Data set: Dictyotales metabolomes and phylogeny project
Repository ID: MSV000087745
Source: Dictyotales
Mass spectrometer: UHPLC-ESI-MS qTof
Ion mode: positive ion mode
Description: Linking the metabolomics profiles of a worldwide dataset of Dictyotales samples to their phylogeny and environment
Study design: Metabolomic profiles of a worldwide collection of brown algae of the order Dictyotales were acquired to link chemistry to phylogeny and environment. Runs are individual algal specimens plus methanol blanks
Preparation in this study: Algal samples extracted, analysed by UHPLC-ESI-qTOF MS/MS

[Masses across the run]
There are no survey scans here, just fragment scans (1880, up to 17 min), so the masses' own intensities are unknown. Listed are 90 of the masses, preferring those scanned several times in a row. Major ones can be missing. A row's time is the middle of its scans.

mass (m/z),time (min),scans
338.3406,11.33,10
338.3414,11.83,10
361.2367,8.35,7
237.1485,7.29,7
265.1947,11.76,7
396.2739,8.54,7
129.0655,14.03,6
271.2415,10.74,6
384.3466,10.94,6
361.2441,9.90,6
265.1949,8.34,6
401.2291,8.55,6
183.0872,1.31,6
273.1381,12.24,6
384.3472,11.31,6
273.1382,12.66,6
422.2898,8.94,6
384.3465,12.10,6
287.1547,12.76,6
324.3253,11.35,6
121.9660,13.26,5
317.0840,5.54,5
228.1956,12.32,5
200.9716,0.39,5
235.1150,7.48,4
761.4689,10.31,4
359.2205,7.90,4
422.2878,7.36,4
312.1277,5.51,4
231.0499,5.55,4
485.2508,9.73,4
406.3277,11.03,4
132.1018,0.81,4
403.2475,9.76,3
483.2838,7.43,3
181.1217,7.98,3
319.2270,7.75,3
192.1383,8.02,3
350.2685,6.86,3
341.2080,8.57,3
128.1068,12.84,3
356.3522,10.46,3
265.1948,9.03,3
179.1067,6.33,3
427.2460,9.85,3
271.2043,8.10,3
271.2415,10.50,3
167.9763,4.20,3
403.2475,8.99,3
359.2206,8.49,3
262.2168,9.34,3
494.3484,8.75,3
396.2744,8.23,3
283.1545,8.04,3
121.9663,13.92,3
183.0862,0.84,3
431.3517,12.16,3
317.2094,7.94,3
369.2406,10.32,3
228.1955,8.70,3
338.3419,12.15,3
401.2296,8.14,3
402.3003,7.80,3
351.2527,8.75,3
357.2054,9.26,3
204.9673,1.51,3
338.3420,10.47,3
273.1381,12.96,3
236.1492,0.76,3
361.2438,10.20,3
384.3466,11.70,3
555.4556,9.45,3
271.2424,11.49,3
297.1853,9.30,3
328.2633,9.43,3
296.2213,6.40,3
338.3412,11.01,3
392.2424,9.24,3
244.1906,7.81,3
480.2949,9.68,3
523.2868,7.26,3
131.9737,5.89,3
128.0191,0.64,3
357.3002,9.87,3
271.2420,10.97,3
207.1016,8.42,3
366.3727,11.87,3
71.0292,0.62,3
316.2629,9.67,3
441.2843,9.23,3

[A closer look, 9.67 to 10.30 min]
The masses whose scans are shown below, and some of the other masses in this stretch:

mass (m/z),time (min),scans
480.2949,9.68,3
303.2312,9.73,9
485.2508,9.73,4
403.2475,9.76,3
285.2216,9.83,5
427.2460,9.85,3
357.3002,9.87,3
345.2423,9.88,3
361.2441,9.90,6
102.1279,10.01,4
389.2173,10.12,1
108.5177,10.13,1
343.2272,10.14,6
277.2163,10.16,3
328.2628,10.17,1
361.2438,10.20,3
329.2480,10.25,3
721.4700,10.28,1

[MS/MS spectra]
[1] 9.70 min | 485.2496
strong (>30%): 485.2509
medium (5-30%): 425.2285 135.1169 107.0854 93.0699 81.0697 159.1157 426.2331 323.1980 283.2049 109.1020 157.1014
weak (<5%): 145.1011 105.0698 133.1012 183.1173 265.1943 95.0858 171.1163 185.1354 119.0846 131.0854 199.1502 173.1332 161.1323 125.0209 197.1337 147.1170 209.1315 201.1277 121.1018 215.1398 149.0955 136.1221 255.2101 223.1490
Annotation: Ion C26H38NaO7+, likely [M+Na]+ of C26H38O7; structure open. A better scan would help confirm this.
Ranked candidates for C26H38O7 [M+Na]+: C=C1C2CC(O)C3C4(C)CCC(OC(C)=O)C(C)(C)C4CC(OC(C)=O)C3(C2)C1OC(C)=O: 0.11; CC(=O)OCC=C(C)CCC1C(COC(C)=O)=CCC2C(C)(COC(C)=O)C(=O)CCC12C: 0.03; none of these: 0.86
Peak formulas, by exact mass: 81.0697: C6H9+; 93.0699: C7H9+; 95.0858: C7H11+; 105.0698: C8H9+; 107.0854: C8H11+; 109.1020: C8H13+; 119.0846: C9H11+; 121.1018: C9H13+; 125.0209: C4H6NaO3+; 131.0854: C10H11+; 133.1012: C10H13+; 135.1169: C10H15+; 145.1011: C11H13+; 147.1170: C11H15+; 149.0955: C10H13O+; 157.1014: C12H13+; 159.1157: C12H15+; 161.1323: C12H17+; 171.1163: C13H15+; 173.1332: C13H17+; 183.1173: C14H15+; 197.1337: C15H17+; 201.1277: C14H17O+; 209.1315: C16H17+; 215.1398: C13H20NaO+; 223.1490: C17H19+; 323.1980: C20H28NaO2+; 425.2285: C24H34NaO5+; 485.2509: C26H38NaO7+ precursor

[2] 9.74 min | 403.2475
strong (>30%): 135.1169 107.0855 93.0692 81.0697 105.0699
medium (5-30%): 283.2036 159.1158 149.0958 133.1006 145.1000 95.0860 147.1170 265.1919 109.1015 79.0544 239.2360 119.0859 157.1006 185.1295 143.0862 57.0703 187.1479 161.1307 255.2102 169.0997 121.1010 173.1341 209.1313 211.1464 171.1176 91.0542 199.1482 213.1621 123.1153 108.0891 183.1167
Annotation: Ion C24H35O5+, likely [M+H]+ of C24H34O5; structure open.
Peak formulas, by exact mass: 57.0703: C4H9+; 79.0544: C6H7+; 81.0697: C6H9+; 91.0542: C7H7+; 93.0692: C7H9+; 95.0860: C7H11+; 105.0699: C8H9+; 107.0855: C8H11+; 109.1015: C8H13+; 119.0859: C9H11+; 121.1010: C9H13+; 133.1006: C10H13+; 135.1169: C10H15+; 143.0862: C11H11+; 145.1000: C11H13+; 147.1170: C11H15+; 149.0958: C10H13O+; 157.1006: C12H13+; 159.1158: C12H15+; 171.1176: C13H15+; 183.1167: C14H15+; 187.1479: C14H19+; 199.1482: C15H19+; 209.1313: C16H17+; 211.1464: C16H19+; 213.1621: C16H21+; 239.2360: C16H31O+; 255.2102: C19H27+; 283.2036: C20H27O+

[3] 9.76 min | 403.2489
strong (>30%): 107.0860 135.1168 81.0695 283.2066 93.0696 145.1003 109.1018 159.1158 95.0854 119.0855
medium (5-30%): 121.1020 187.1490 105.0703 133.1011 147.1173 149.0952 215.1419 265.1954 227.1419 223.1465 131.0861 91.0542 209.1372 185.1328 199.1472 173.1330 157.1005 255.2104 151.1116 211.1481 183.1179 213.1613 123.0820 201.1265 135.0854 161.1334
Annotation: Ion C24H35O5+, likely [M+H]+ of C24H34O5; structure open.
Peak formulas, by exact mass: 81.0695: C6H9+; 91.0542: C7H7+; 93.0696: C7H9+; 95.0854: C7H11+; 105.0703: C8H9+; 107.0860: C8H11+; 109.1018: C8H13+; 119.0855: C9H11+; 121.1020: C9H13+; 131.0861: C10H11+; 133.1011: C10H13+; 135.1168: C10H15+; 145.1003: C11H13+; 147.1173: C11H15+; 149.0952: C10H13O+; 151.1116: C10H15O+; 157.1005: C12H13+; 159.1158: C12H15+; 161.1334: C12H17+; 173.1330: C13H17+; 183.1179: C14H15+; 185.1328: C14H17+; 187.1490: C14H19+; 199.1472: C15H19+; 201.1265: C14H17O+; 209.1372: C9H21O5+; 211.1481: C16H19+; 215.1419: C15H19O+; 223.1465: C17H19+; 227.1419: C16H19O+; 255.2104: C19H27+; 265.1954: C20H25+; 283.2066: C20H27O+

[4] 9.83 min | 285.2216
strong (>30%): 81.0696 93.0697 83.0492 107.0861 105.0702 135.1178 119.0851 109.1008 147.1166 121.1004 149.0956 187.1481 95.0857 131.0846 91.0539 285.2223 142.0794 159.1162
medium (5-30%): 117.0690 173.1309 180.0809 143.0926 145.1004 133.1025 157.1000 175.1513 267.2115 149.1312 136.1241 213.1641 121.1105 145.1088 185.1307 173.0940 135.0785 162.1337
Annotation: The ion is C20H29O+.
Peak formulas, by exact mass: 81.0696: C6H9+; 83.0492: C5H7O+; 91.0539: C7H7+; 93.0697: C7H9+; 95.0857: C7H11+; 105.0702: C8H9+; 107.0861: C8H11+; 109.1008: C8H13+; 117.0690: C9H9+; 119.0851: C9H11+; 121.1004: C9H13+; 131.0846: C10H11+; 135.1178: C10H15+; 145.1004: C11H13+; 147.1166: C11H15+; 149.0956: C10H13O+; 149.1312: C11H17+; 157.1000: C12H13+; 159.1162: C12H15+; 187.1481: C14H19+; 213.1641: C16H21+; 267.2115: C20H27+; 285.2223: C20H29O+ precursor

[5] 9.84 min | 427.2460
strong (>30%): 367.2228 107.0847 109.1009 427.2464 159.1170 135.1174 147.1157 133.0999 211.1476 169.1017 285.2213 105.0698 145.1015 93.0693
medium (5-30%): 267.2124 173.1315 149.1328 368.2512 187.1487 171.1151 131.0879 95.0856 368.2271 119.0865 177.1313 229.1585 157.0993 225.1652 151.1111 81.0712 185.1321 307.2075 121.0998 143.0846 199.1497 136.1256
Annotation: Ion C24H36NaO5+, likely [M+Na]+ of C24H36O5; structure open.
Peak formulas, by exact mass: 93.0693: C7H9+; 95.0856: C7H11+; 105.0698: C8H9+; 107.0847: C8H11+; 109.1009: C8H13+; 119.0865: C9H11+; 135.1174: C10H15+; 143.0846: C11H11+; 145.1015: C11H13+; 147.1157: C11H15+; 149.1328: C11H17+; 151.1111: C10H15O+; 159.1170: C12H15+; 169.1017: C13H13+; 173.1315: C13H17+; 185.1321: C14H17+; 187.1487: C14H19+; 211.1476: C16H19+; 225.1652: C17H21+; 229.1585: C16H21O+; 267.2124: C20H27+; 285.2213: C20H29O+; 307.2075: C22H27O+; 367.2228: C22H32NaO3+; 427.2464: C24H36NaO5+ precursor

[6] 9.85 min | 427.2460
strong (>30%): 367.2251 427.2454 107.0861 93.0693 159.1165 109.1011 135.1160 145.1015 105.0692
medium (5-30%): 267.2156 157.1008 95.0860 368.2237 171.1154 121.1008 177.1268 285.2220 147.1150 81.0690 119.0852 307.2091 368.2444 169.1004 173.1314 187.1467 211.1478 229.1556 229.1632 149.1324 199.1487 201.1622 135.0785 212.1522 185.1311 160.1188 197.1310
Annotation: Ion C24H36NaO5+, likely [M+Na]+ of C24H36O5; structure open. Class: Prenol lipids.
Peak formulas, by exact mass: 81.0690: C6H9+; 93.0693: C7H9+; 95.0860: C7H11+; 105.0692: C8H9+; 107.0861: C8H11+; 109.1011: C8H13+; 119.0852: C9H11+; 121.1008: C9H13+; 135.0785: C7H12NaO+; 135.1160: C10H15+; 145.1015: C11H13+; 149.1324: C11H17+; 157.1008: C12H13+; 159.1165: C12H15+; 169.1004: C13H13+; 173.1314: C13H17+; 177.1268: C12H17O+; 199.1487: C15H19+; 211.1478: C16H19+; 229.1556: C14H22NaO+; 285.2220: C20H29O+; 367.2251: C22H32NaO3+; 427.2454: C24H36NaO5+ precursor

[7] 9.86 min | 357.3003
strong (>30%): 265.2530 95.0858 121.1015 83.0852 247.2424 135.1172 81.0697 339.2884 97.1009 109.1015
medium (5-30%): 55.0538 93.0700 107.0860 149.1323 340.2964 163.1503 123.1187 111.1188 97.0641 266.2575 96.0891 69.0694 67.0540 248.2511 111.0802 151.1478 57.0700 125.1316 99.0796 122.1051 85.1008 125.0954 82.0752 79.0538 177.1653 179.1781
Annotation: MG 18:1, C21H40O4, [M+H]+ (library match).
Peak formulas, by exact mass: 55.0538: C4H7+; 57.0700: C4H9+; 67.0540: C5H7+; 69.0694: C5H9+; 79.0538: C6H7+; 81.0697: C6H9+; 83.0852: C6H11+; 85.1008: C6H13+; 93.0700: C7H9+; 95.0858: C7H11+; 97.0641: C6H9O+; 97.1009: C7H13+; 99.0796: C6H11O+; 107.0860: C8H11+; 109.1015: C8H13+; 111.0802: C7H11O+; 121.1015: C9H13+; 125.0954: C8H13O+; 125.1316: C9H17+; 135.1172: C10H15+; 149.1323: C11H17+; 151.1478: C11H19+; 247.2424: C18H31+; 265.2530: C18H33O+; 339.2884: C21H39O3+

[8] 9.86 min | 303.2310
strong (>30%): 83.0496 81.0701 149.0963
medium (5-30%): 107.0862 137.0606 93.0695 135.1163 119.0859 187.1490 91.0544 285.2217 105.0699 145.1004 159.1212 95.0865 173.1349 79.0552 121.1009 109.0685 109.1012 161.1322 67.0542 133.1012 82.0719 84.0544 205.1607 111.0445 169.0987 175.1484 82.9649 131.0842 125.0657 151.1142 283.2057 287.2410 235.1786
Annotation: The ion is C20H31O2+.
Peak formulas, by exact mass: 67.0542: C5H7+; 79.0552: C6H7+; 81.0701: C6H9+; 83.0496: C5H7O+; 91.0544: C7H7+; 93.0695: C7H9+; 95.0865: C7H11+; 105.0699: C8H9+; 107.0862: C8H11+; 109.1012: C8H13+; 111.0445: C6H7O2+; 119.0859: C9H11+; 121.1009: C9H13+; 133.1012: C10H13+; 135.1163: C10H15+; 137.0606: C8H9O2+; 145.1004: C11H13+; 149.0963: C10H13O+; 161.1322: C12H17+; 175.1484: C13H19+; 187.1490: C14H19+; 285.2217: C20H29O+

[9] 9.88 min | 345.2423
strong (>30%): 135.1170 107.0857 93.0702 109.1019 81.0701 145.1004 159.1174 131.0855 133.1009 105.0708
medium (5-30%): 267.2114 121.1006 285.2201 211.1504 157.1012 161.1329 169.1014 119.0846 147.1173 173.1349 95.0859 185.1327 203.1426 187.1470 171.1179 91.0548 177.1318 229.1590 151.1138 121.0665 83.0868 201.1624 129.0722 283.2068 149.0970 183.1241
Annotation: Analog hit: FA 20:5 ethyl ester | [M+H]+ | delta +13.9793 | +O -H2. That gives C22H32O3 ([M+H]+). Treat the relationship as a lead only.
Peak formulas, by exact mass: 81.0701: C6H9+; 91.0548: C7H7+; 93.0702: C7H9+; 95.0859: C7H11+; 105.0708: C8H9+; 107.0857: C8H11+; 109.1019: C8H13+; 119.0846: C9H11+; 121.1006: C9H13+; 131.0855: C10H11+; 133.1009: C10H13+; 135.1170: C10H15+; 145.1004: C11H13+; 147.1173: C11H15+; 149.0970: C10H13O+; 157.1012: C12H13+; 159.1174: C12H15+; 161.1329: C12H17+; 171.1179: C13H15+; 185.1327: C14H17+; 187.1470: C14H19+; 201.1624: C15H21+; 203.1426: C14H19O+; 267.2114: C20H27+; 285.2201: C20H29O+

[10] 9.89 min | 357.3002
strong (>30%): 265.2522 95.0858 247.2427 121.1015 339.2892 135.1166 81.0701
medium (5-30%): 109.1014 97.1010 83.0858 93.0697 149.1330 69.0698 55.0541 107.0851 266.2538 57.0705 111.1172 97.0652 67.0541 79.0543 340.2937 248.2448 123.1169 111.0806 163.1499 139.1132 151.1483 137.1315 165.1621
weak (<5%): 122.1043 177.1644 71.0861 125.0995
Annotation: [M+H]+ of MG 18:1, C21H40O4; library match, given at the level the spectrum supports.
Peak formulas, by exact mass: 55.0541: C4H7+; 57.0705: C4H9+; 67.0541: C5H7+; 69.0698: C5H9+; 71.0861: C5H11+; 79.0543: C6H7+; 81.0701: C6H9+; 83.0858: C6H11+; 93.0697: C7H9+; 95.0858: C7H11+; 97.0652: C6H9O+; 97.1010: C7H13+; 107.0851: C8H11+; 109.1014: C8H13+; 111.0806: C7H11O+; 111.1172: C8H15+; 121.1015: C9H13+; 123.1169: C9H15+; 135.1166: C10H15+; 137.1315: C10H17+; 149.1330: C11H17+; 151.1483: C11H19+; 177.1644: C13H21+; 247.2427: C18H31+; 265.2522: C18H33O+; 339.2892: C21H39O3+

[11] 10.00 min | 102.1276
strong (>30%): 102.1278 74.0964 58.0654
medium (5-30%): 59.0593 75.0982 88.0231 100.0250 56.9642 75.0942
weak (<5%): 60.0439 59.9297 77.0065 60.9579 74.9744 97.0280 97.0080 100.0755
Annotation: Tentatively Triethylamine, CCN(CC)CC (C6H15N, [M+H]+).
Ranked candidates for C6H15N [M+H]+: Triethylamine, CCN(CC)CC: 0.62; none of these: 0.38
Peak formulas, by exact mass: 58.0654: C3H8N+; 74.0964: C4H12N+; 102.1278: C6H16N+ precursor

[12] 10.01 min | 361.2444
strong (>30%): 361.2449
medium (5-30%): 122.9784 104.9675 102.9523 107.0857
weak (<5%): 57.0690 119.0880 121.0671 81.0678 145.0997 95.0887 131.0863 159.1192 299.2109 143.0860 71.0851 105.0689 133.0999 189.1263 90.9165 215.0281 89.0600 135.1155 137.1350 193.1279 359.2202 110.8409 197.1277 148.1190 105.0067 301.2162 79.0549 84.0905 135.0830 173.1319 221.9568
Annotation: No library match. No formula scored well. Small ions: 143.0860 C11H11+, 131.0863 C10H11+, 107.0857 C8H11+, 89.0600 C4H9O2+, 79.0549 C6H7+, 71.0851 C5H11+, 57.0690 C4H9+.

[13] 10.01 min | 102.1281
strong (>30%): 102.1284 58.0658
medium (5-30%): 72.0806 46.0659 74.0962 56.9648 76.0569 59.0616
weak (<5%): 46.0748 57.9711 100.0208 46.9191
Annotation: [M+H]+ of C6H15N, probably Triethylamine, CCN(CC)CC.
Ranked candidates for C6H15N [M+H]+: Triethylamine, CCN(CC)CC: 0.80; none of these: 0.20
Peak formulas, by exact mass: 46.0659: C2H8N+; 58.0658: C3H8N+; 72.0806: C4H10N+; 74.0962: C4H12N+; 102.1284: C6H16N+ precursor

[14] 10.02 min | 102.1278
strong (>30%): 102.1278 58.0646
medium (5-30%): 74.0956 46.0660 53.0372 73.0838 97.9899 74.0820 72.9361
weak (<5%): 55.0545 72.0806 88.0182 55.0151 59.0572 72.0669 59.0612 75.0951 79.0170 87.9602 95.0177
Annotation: Tentatively Triethylamine, CCN(CC)CC (C6H15N, [M+H]+). A better scan would help confirm this.
Ranked candidates for C6H15N [M+H]+: Triethylamine, CCN(CC)CC: 0.61; none of these: 0.39
Peak formulas, by exact mass: 46.0660: C2H8N+; 55.0545: C4H7+; 58.0646: C3H8N+; 72.0806: C4H10N+; 74.0956: C4H12N+; 102.1278: C6H16N+ precursor

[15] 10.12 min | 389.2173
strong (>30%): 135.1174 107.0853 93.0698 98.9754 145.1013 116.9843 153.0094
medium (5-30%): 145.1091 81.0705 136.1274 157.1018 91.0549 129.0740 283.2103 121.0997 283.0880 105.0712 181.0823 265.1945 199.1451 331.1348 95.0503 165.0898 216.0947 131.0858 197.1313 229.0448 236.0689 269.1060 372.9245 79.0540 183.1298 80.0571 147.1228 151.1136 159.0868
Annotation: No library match. No formula scored well. Small ions: 157.1018 C12H13+, 147.1228 C5H15N4O+, 145.1013 C11H13+, 135.1174 C10H15+, 131.0858 C10H11+, 107.0853 C8H11+, 93.0698 C7H9+, 91.0549 C7H7+, 81.0705 C6H9+, 79.0540 C6H7+. Possible markers: 91.0549 (benzyl or tropylium).

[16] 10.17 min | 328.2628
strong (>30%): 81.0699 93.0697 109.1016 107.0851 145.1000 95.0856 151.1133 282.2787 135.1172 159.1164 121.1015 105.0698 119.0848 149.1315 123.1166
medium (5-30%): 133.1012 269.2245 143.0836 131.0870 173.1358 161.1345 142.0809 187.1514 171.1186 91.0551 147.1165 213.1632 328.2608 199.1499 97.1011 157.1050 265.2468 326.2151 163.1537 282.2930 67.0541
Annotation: Best ion formula, uncertain: C22H34NO+.
Peak formulas, by exact mass: 67.0541: C5H7+; 81.0699: C6H9+; 91.0551: C7H7+; 93.0697: C7H9+; 95.0856: C7H11+; 97.1011: C7H13+; 105.0698: C8H9+; 107.0851: C8H11+; 109.1016: C8H13+; 119.0848: C9H11+; 121.1015: C9H13+; 123.1166: C9H15+; 133.1012: C10H13+; 135.1172: C10H15+; 145.1000: C11H13+; 147.1165: C11H15+; 149.1315: C11H17+; 159.1164: C12H15+; 213.1632: C16H21+; 269.2245: C20H29+; 328.2608: C22H34NO+ precursor

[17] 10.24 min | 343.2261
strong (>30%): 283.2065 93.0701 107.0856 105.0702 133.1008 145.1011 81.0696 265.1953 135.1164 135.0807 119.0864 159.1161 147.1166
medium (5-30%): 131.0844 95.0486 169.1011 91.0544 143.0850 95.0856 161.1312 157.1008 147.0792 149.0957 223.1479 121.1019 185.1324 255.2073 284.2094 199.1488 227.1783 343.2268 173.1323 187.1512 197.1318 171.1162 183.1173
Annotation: The ion is C22H31O3+.
Peak formulas, by exact mass: 81.0696: C6H9+; 91.0544: C7H7+; 93.0701: C7H9+; 95.0486: C6H7O+; 95.0856: C7H11+; 105.0702: C8H9+; 107.0856: C8H11+; 119.0864: C9H11+; 121.1019: C9H13+; 131.0844: C10H11+; 133.1008: C10H13+; 135.0807: C9H11O+; 135.1164: C10H15+; 143.0850: C11H11+; 145.1011: C11H13+; 147.0792: C10H11O+; 147.1166: C11H15+; 149.0957: C10H13O+; 157.1008: C12H13+; 159.1161: C12H15+; 161.1312: C12H17+; 169.1011: C13H13+; 171.1162: C13H15+; 173.1323: C13H17+; 183.1173: C14H15+; 185.1324: C14H17+; 197.1318: C15H17+; 199.1488: C15H19+; 223.1479: C17H19+; 227.1783: C17H23+; 265.1953: C20H25+; 283.2065: C20H27O+; 343.2268: C22H31O3+ precursor

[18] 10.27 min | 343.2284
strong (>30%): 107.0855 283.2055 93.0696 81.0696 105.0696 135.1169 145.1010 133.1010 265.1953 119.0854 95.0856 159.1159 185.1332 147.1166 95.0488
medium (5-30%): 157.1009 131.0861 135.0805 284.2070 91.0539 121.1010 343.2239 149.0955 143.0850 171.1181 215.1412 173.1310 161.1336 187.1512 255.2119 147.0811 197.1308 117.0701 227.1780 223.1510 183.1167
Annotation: The ion is C22H31O3+.
Peak formulas, by exact mass: 81.0696: C6H9+; 91.0539: C7H7+; 93.0696: C7H9+; 95.0488: C6H7O+; 95.0856: C7H11+; 105.0696: C8H9+; 107.0855: C8H11+; 117.0701: C9H9+; 119.0854: C9H11+; 121.1010: C9H13+; 131.0861: C10H11+; 133.1010: C10H13+; 135.0805: C9H11O+; 135.1169: C10H15+; 143.0850: C11H11+; 145.1010: C11H13+; 147.0811: C10H11O+; 147.1166: C11H15+; 149.0955: C10H13O+; 157.1009: C12H13+; 159.1159: C12H15+; 183.1167: C14H15+; 185.1332: C14H17+; 227.1780: C17H23+; 255.2119: C19H27+; 265.1953: C20H25+; 283.2055: C20H27O+; 343.2239: C22H31O3+ precursor

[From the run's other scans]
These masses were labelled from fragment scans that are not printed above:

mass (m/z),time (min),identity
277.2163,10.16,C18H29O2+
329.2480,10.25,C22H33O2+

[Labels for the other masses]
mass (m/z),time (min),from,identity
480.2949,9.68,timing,probably [M+NH4]+ of the molecule that gives 485.2508 (C26H38O7)
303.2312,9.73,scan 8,C20H31O2+
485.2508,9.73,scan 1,probably C26H38O7 [M+Na]+
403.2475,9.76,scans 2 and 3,probably C24H34O5 [M+H]+
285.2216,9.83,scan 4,C20H29O+
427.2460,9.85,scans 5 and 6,probably C24H36O5 [M+Na]+
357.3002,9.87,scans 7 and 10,"putatively MG 18:1, C21H40O4 [M+H]+"
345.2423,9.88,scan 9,probably C22H32O3 [M+H]+
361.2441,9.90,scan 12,unknown
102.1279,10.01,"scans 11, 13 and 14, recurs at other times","likely Triethylamine, C6H15N [M+H]+, usually a lab contaminant (perhaps background, or a peak's tail)"
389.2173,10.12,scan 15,unknown
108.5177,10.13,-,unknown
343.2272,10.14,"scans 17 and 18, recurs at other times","C22H31O3+ (perhaps background, or a peak's tail)"
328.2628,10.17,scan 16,tentatively C22H34NO+
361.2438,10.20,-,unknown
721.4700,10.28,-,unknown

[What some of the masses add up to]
- At 9.73 min, 2 masses probably come from one molecule, C26H38O7: 485.2508 [M+Na]+ and 480.2949 [M+NH4]+.